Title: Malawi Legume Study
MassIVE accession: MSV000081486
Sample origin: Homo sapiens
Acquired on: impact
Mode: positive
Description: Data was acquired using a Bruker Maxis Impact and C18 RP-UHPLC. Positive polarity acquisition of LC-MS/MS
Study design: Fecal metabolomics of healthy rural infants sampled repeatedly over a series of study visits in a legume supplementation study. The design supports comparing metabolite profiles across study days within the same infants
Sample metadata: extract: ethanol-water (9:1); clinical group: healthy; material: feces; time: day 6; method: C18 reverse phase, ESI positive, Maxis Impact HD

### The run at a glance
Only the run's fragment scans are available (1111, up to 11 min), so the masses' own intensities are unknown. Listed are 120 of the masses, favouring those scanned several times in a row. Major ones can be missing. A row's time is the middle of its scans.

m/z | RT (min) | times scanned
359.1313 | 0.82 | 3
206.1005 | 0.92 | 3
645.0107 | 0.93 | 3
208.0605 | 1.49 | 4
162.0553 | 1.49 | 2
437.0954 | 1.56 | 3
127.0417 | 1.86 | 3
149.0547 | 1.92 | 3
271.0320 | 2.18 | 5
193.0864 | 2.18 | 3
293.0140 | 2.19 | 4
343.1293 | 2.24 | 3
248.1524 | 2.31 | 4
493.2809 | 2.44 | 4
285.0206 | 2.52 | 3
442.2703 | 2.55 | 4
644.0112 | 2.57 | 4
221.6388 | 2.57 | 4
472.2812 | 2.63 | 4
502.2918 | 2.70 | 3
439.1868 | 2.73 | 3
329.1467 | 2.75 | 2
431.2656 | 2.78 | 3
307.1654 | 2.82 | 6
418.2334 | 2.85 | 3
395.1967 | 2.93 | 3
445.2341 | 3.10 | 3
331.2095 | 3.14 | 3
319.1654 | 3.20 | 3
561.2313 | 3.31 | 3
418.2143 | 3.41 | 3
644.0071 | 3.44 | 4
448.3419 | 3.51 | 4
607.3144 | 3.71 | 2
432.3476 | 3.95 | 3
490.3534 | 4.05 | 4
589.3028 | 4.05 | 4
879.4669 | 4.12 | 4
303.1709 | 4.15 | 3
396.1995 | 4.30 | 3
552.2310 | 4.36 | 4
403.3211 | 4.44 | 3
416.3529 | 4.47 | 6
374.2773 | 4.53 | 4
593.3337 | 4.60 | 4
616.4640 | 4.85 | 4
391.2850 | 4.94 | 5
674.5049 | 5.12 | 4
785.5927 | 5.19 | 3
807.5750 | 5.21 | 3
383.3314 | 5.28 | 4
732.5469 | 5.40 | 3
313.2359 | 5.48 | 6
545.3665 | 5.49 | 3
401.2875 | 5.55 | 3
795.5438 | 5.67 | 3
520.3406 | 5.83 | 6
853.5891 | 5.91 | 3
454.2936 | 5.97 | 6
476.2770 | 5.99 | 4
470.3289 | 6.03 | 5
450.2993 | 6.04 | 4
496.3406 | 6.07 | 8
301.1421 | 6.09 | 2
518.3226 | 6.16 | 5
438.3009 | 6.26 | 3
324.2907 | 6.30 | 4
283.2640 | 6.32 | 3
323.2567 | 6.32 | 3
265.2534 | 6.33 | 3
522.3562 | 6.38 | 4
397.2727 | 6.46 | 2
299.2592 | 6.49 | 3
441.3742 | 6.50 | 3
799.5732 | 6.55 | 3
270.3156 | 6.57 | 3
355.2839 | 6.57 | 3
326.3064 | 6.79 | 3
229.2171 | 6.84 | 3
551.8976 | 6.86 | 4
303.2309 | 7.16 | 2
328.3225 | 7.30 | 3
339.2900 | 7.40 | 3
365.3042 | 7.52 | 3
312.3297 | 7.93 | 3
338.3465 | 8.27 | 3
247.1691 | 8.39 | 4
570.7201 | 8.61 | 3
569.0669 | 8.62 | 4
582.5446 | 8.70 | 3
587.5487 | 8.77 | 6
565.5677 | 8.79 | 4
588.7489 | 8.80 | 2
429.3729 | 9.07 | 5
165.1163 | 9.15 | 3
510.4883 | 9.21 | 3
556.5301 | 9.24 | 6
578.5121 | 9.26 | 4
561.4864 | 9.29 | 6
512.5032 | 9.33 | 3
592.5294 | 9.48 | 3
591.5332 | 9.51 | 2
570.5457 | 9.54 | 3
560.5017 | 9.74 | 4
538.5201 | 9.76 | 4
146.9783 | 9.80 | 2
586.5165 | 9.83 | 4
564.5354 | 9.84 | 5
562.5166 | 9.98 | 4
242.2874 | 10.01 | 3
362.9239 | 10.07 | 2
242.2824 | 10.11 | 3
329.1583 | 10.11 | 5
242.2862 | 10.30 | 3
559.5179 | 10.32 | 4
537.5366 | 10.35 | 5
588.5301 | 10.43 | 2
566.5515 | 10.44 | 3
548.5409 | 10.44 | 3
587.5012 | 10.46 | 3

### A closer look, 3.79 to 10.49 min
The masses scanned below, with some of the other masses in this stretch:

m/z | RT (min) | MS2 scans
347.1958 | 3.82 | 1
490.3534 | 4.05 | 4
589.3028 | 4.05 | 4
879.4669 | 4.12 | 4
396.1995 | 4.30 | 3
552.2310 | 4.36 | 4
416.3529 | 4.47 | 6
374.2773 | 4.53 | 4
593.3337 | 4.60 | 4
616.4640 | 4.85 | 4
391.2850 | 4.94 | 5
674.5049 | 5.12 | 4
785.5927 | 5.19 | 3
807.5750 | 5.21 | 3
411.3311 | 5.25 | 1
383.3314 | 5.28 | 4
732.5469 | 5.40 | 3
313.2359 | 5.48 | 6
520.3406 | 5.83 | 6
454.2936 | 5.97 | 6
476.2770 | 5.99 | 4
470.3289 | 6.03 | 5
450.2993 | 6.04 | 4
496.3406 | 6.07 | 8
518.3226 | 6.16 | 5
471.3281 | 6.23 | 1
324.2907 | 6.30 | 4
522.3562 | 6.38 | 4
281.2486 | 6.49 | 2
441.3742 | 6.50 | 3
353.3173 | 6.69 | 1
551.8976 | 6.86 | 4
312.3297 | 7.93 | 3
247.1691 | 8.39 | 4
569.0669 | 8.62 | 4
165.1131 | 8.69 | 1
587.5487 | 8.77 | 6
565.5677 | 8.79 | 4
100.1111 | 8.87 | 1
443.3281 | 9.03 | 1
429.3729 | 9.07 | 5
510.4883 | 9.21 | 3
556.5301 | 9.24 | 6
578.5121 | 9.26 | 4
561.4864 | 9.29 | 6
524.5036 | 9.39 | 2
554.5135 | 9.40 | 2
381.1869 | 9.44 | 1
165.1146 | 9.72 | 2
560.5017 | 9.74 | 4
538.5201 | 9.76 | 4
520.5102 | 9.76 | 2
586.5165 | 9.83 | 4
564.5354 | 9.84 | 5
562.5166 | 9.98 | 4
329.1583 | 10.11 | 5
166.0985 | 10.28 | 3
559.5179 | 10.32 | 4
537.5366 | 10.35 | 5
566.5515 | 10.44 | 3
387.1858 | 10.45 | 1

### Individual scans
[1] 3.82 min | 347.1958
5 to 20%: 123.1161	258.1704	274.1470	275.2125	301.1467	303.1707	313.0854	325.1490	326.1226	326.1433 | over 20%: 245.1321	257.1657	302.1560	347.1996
Unassigned.

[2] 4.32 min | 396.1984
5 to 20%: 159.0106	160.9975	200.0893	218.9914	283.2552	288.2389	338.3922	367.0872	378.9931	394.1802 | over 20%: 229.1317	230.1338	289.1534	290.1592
Not annotated.

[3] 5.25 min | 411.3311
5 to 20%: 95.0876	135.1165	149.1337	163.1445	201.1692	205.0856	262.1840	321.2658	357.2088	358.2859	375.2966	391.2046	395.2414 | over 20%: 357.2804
Low-mass fragments fit 149.1337 C11H17+, 135.1165 C10H15+.

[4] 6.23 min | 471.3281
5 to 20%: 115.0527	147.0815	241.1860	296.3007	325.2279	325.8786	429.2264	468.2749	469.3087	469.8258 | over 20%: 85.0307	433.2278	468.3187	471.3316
Unassigned.

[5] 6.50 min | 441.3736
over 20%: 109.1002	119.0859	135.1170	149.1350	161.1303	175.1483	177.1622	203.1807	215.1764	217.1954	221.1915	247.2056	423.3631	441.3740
The ion is C30H49O2+. Likely class: Prenol lipids.
Peak assignments:
- m/z 109.1002 C8H13+
- m/z 119.0859 C9H11+
- m/z 135.1170 C10H15+
- m/z 175.1483 C13H19+
- m/z 203.1807 C15H23+
- m/z 217.1954 C16H25+
- m/z 221.1915 C15H25O+
- m/z 247.2056 C17H27O+
- m/z 423.3631 C30H47O+ (H2O lost)
- m/z 441.3740 precursor

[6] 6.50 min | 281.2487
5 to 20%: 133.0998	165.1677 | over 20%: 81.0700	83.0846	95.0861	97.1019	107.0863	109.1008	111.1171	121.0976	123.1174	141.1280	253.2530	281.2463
The ion is C18H33O2+.
Peak assignments:
- m/z 81.0700 C6H9+
- m/z 83.0846 C6H11+
- m/z 95.0861 C7H11+
- m/z 97.1019 C7H13+
- m/z 107.0863 C8H11+
- m/z 109.1008 C8H13+
- m/z 111.1171 C8H15+
- m/z 123.1174 C9H15+
- m/z 141.1280 C9H17O+
- m/z 253.2530 C17H33O+ (CO lost)
- m/z 281.2463 precursor

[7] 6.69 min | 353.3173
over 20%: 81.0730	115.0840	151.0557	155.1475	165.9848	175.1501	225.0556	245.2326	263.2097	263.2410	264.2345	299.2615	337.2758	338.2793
Unknown.

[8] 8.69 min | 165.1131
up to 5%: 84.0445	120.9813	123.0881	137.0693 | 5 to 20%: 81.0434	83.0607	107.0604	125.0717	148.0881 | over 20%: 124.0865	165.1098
The ion is C8H13N4+.
Peak assignments:
- m/z 83.0607 C4H7N2+ (C4H6N2 lost)
- m/z 107.0604 C6H7N2+ (C2H6N2 lost)
- m/z 124.0865 C6H10N3+ (C2H3N lost)
- m/z 148.0881 C8H10N3+ (NH3 lost)

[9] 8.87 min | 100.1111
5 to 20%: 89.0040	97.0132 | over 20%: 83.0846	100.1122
The ion is C6H14N+.
Peak assignments:
- m/z 83.0846 C6H11+ (NH3 lost)
- m/z 100.1122 precursor

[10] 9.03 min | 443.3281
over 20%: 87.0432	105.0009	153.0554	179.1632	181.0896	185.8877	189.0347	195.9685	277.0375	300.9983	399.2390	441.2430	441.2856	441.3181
Low-mass fragments fit 153.0554 C8H9O3+, 87.0432 C4H7O2+.

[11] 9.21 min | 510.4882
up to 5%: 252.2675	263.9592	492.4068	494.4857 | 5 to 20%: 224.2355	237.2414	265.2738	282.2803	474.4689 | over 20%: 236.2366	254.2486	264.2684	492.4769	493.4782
Fragments are those of a ceramide. Mass fits Cer 32:1;O2, C32H63NO3, as [M+H]+. Only the total of carbons and double bonds is known.
Peak assignments:
- m/z 236.2366 C16H30N+
- m/z 252.2675 C17H34N+
- m/z 254.2486 C16H32NO+
- m/z 264.2684 C18H34N+
- m/z 282.2803 C18H36NO+
- m/z 474.4689 C32H60NO+ (2 H2O lost)
- m/z 492.4769 C32H62NO2+ (H2O lost)

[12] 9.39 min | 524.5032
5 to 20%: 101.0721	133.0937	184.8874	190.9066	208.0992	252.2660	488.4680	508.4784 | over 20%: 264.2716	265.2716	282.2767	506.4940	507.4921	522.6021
Fragments are those of a ceramide. Mass fits Cer 18:1;O2/15:0, C33H65NO3, as [M+H]+.
Peak assignments:
- m/z 506.4940 C33H64NO2+ (H2O lost)

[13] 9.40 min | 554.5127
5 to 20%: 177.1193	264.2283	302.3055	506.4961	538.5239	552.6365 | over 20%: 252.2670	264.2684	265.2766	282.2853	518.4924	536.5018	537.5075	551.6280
Ion C34H68NO4+, likely [M+H]+ of C34H67NO4; structure open. Likely class: Organooxygen compounds.
Peak assignments:
- m/z 252.2670 C17H34N+
- m/z 264.2684 C18H34N+
- m/z 302.3055 C18H40NO2+
- m/z 506.4961 C33H64NO2+ (CH4O2 lost)
- m/z 518.4924 C34H64NO2+ (2 H2O lost)
- m/z 536.5018 C34H66NO3+ (H2O lost)

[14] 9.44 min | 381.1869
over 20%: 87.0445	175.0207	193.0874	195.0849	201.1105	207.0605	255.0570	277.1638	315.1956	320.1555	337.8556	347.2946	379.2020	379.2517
Low-mass fragments fit 87.0445 C4H7O2+.

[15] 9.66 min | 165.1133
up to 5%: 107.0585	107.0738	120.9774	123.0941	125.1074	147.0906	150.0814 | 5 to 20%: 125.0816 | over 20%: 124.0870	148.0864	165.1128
The ion is C8H13N4+.
Peak assignments:
- m/z 124.0870 C6H10N3+ (C2H3N lost)
- m/z 125.0816 C5H9N4+ (C3H4 lost)
- m/z 148.0864 C8H10N3+ (NH3 lost)
- m/z 165.1128 precursor

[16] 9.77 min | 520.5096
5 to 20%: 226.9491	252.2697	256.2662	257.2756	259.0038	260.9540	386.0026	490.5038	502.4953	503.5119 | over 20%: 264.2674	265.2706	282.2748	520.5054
The ion is C34H66NO2+. Likely class: Sphingolipids.
Peak assignments:
- m/z 252.2697 C17H34N+
- m/z 264.2674 C18H34N+
- m/z 502.4953 C34H64NO+ (H2O lost)
- m/z 520.5054 precursor

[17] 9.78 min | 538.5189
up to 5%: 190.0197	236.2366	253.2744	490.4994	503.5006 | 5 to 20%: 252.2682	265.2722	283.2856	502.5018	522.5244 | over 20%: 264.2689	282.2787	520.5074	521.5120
ceramide; Cer 18:1;O2/16:0; C34H67NO3; [M+H]+.
Peak assignments:
- m/z 236.2366 C16H30N+
- m/z 252.2682 C17H34N+
- m/z 264.2689 C18H34N+
- m/z 282.2787 C18H36NO+
- m/z 502.5018 C34H64NO+ (2 H2O lost)
- m/z 520.5074 C34H66NO2+ (H2O lost)

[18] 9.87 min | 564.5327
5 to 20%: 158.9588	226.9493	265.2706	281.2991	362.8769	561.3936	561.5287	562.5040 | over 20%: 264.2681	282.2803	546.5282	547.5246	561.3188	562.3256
Level 3: Cer 18:1;O2/18:1 | C36H69NO3 | [M+H]+.
Peak assignments:
- m/z 264.2681 C18H34N+
- m/z 282.2803 C18H36NO+
- m/z 546.5282 C36H68NO2+ (H2O lost)

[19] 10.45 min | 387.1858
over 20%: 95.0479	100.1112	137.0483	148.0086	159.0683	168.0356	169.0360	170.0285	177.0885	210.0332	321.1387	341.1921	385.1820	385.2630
Low-mass fragments fit 100.1112 C6H14N+.

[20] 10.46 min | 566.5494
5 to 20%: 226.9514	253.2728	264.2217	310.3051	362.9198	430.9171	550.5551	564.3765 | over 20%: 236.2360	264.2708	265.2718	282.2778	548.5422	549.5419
Cer 36:1;O2, C36H71NO3, [M+H]+; ceramide by its class-specific fragments.
Peak assignments:
- m/z 236.2360 C16H30N+
- m/z 264.2708 C18H34N+
- m/z 282.2778 C18H36NO+
- m/z 548.5422 C36H70NO2+ (H2O lost)

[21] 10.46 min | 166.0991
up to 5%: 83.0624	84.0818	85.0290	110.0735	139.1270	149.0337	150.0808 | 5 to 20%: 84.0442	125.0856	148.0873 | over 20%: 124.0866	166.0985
Ion C8H12N3O+, likely [M+H]+ of C8H11N3O; structure open. Likely class: Organonitrogen compounds.
Ranked candidates for C8H11N3O [M+H]+:
- N-(4,6-dimethylpyrimidin-2-yl)acetamide, CC(=O)Nc1nc(C)cc(C)n1: 0.05
- N-(2,5-dimethylpyrimidin-4-yl)acetamide, CC(=O)Nc1nc(C)ncc1C (in silico): 0.05
- other: 0.90
Peak assignments:
- m/z 84.0442 C4H6NO+ (C4H6N2 lost)
- m/z 124.0866 C6H10N3+ (C2H2O lost)
- m/z 148.0873 C8H10N3+ (H2O lost)
- m/z 166.0985 precursor

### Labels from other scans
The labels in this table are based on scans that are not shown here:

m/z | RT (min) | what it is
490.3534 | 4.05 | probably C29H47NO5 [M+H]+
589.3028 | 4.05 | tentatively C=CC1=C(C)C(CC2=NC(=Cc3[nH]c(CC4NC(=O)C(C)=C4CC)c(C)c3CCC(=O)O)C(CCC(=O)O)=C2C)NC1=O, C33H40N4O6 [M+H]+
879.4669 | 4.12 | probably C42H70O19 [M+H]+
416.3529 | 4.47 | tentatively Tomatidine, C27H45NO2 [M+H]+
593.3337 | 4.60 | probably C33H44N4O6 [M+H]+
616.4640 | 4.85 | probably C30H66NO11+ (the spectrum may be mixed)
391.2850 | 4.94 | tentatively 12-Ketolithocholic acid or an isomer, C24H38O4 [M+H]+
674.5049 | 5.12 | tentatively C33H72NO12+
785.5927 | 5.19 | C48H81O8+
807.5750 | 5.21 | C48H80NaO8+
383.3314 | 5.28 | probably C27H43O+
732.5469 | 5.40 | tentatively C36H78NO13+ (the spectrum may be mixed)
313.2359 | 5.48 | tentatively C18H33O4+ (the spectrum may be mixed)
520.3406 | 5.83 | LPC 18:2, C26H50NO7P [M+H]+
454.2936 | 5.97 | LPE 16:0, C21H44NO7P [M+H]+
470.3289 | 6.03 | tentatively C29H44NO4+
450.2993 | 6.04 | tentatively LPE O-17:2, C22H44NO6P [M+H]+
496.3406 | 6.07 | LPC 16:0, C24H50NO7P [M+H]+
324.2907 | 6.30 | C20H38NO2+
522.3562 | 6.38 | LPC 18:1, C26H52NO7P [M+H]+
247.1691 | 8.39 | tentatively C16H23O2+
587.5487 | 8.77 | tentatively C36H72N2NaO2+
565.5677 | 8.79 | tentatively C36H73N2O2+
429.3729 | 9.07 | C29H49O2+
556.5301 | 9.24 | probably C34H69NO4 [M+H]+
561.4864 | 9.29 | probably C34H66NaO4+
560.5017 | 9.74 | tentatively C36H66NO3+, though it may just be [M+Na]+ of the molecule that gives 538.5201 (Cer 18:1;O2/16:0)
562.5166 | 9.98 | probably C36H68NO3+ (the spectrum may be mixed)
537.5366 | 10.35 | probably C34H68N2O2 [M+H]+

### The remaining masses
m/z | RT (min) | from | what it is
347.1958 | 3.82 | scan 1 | unknown
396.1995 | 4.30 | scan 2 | unknown
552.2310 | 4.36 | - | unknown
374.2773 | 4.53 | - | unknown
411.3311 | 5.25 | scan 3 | unknown
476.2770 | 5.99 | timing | probably [M+Na]+ of the molecule that gives 454.2936 (LPE 16:0)
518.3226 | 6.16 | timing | probably [M+Na]+ of the molecule that gives 496.3406 (LPC 16:0)
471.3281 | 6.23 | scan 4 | unknown
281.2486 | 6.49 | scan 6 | C18H33O2+
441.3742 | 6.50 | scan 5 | C30H49O2+
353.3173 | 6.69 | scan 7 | unknown
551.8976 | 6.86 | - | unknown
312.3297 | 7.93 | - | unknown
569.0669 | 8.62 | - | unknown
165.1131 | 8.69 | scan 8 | C8H13N4+
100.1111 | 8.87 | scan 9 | C6H14N+
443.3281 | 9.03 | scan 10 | unknown
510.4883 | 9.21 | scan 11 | Cer 32:1;O2, C32H63NO3 [M+H]+
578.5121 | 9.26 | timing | probably [M+Na]+ of the molecule that gives 556.5301 (C34H69NO4)
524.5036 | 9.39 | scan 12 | Cer 18:1;O2/15:0, C33H65NO3 [M+H]+
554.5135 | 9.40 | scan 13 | probably C34H67NO4 [M+H]+
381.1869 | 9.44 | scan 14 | unknown
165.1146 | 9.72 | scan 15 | C8H13N4+
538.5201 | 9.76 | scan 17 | Cer 18:1;O2/16:0, C34H67NO3 [M+H]+
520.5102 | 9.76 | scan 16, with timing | probably [M+H-H2O]+ of the molecule that gives 538.5201 (Cer 18:1;O2/16:0)
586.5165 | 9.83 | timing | probably [M+Na]+ of the molecule that gives 564.5354 (Cer 18:1;O2/18:1)
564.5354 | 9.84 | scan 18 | Cer 18:1;O2/18:1, C36H69NO3 [M+H]+
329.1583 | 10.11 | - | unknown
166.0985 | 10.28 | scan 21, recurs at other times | probably C8H11N3O [M+H]+ (perhaps background, or a peak's tail)
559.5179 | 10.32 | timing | probably [M+Na]+ of the molecule that gives 537.5366 (C34H68N2O2)
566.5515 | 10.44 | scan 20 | Cer 36:1;O2, C36H71NO3 [M+H]+
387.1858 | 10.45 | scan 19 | unknown

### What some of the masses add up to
- At 5.97 min, 2 masses probably come from one molecule, LPE 16:0 (C21H44NO7P): 454.2936 [M+H]+ and 476.2770 [M+Na]+.
- At 6.07 min, 2 masses probably come from one molecule, LPC 16:0 (C24H50NO7P): 496.3406 [M+H]+ and 518.3226 [M+Na]+.
- At 9.24 min, 2 masses probably come from one molecule, C34H69NO4: 556.5301 [M+H]+ and 578.5121 [M+Na]+.
- At 9.76 min, 2 masses probably come from one molecule, Cer 18:1;O2/16:0 (C34H67NO3): 538.5201 [M+H]+ and 520.5102 [M+H-H2O]+.
- At 9.84 min, 2 masses probably come from one molecule, Cer 18:1;O2/18:1 (C36H69NO3): 564.5354 [M+H]+ and 586.5165 [M+Na]+.
- At 10.35 min, 2 masses probably come from one molecule, C34H68N2O2: 537.5366 [M+H]+ and 559.5179 [M+Na]+.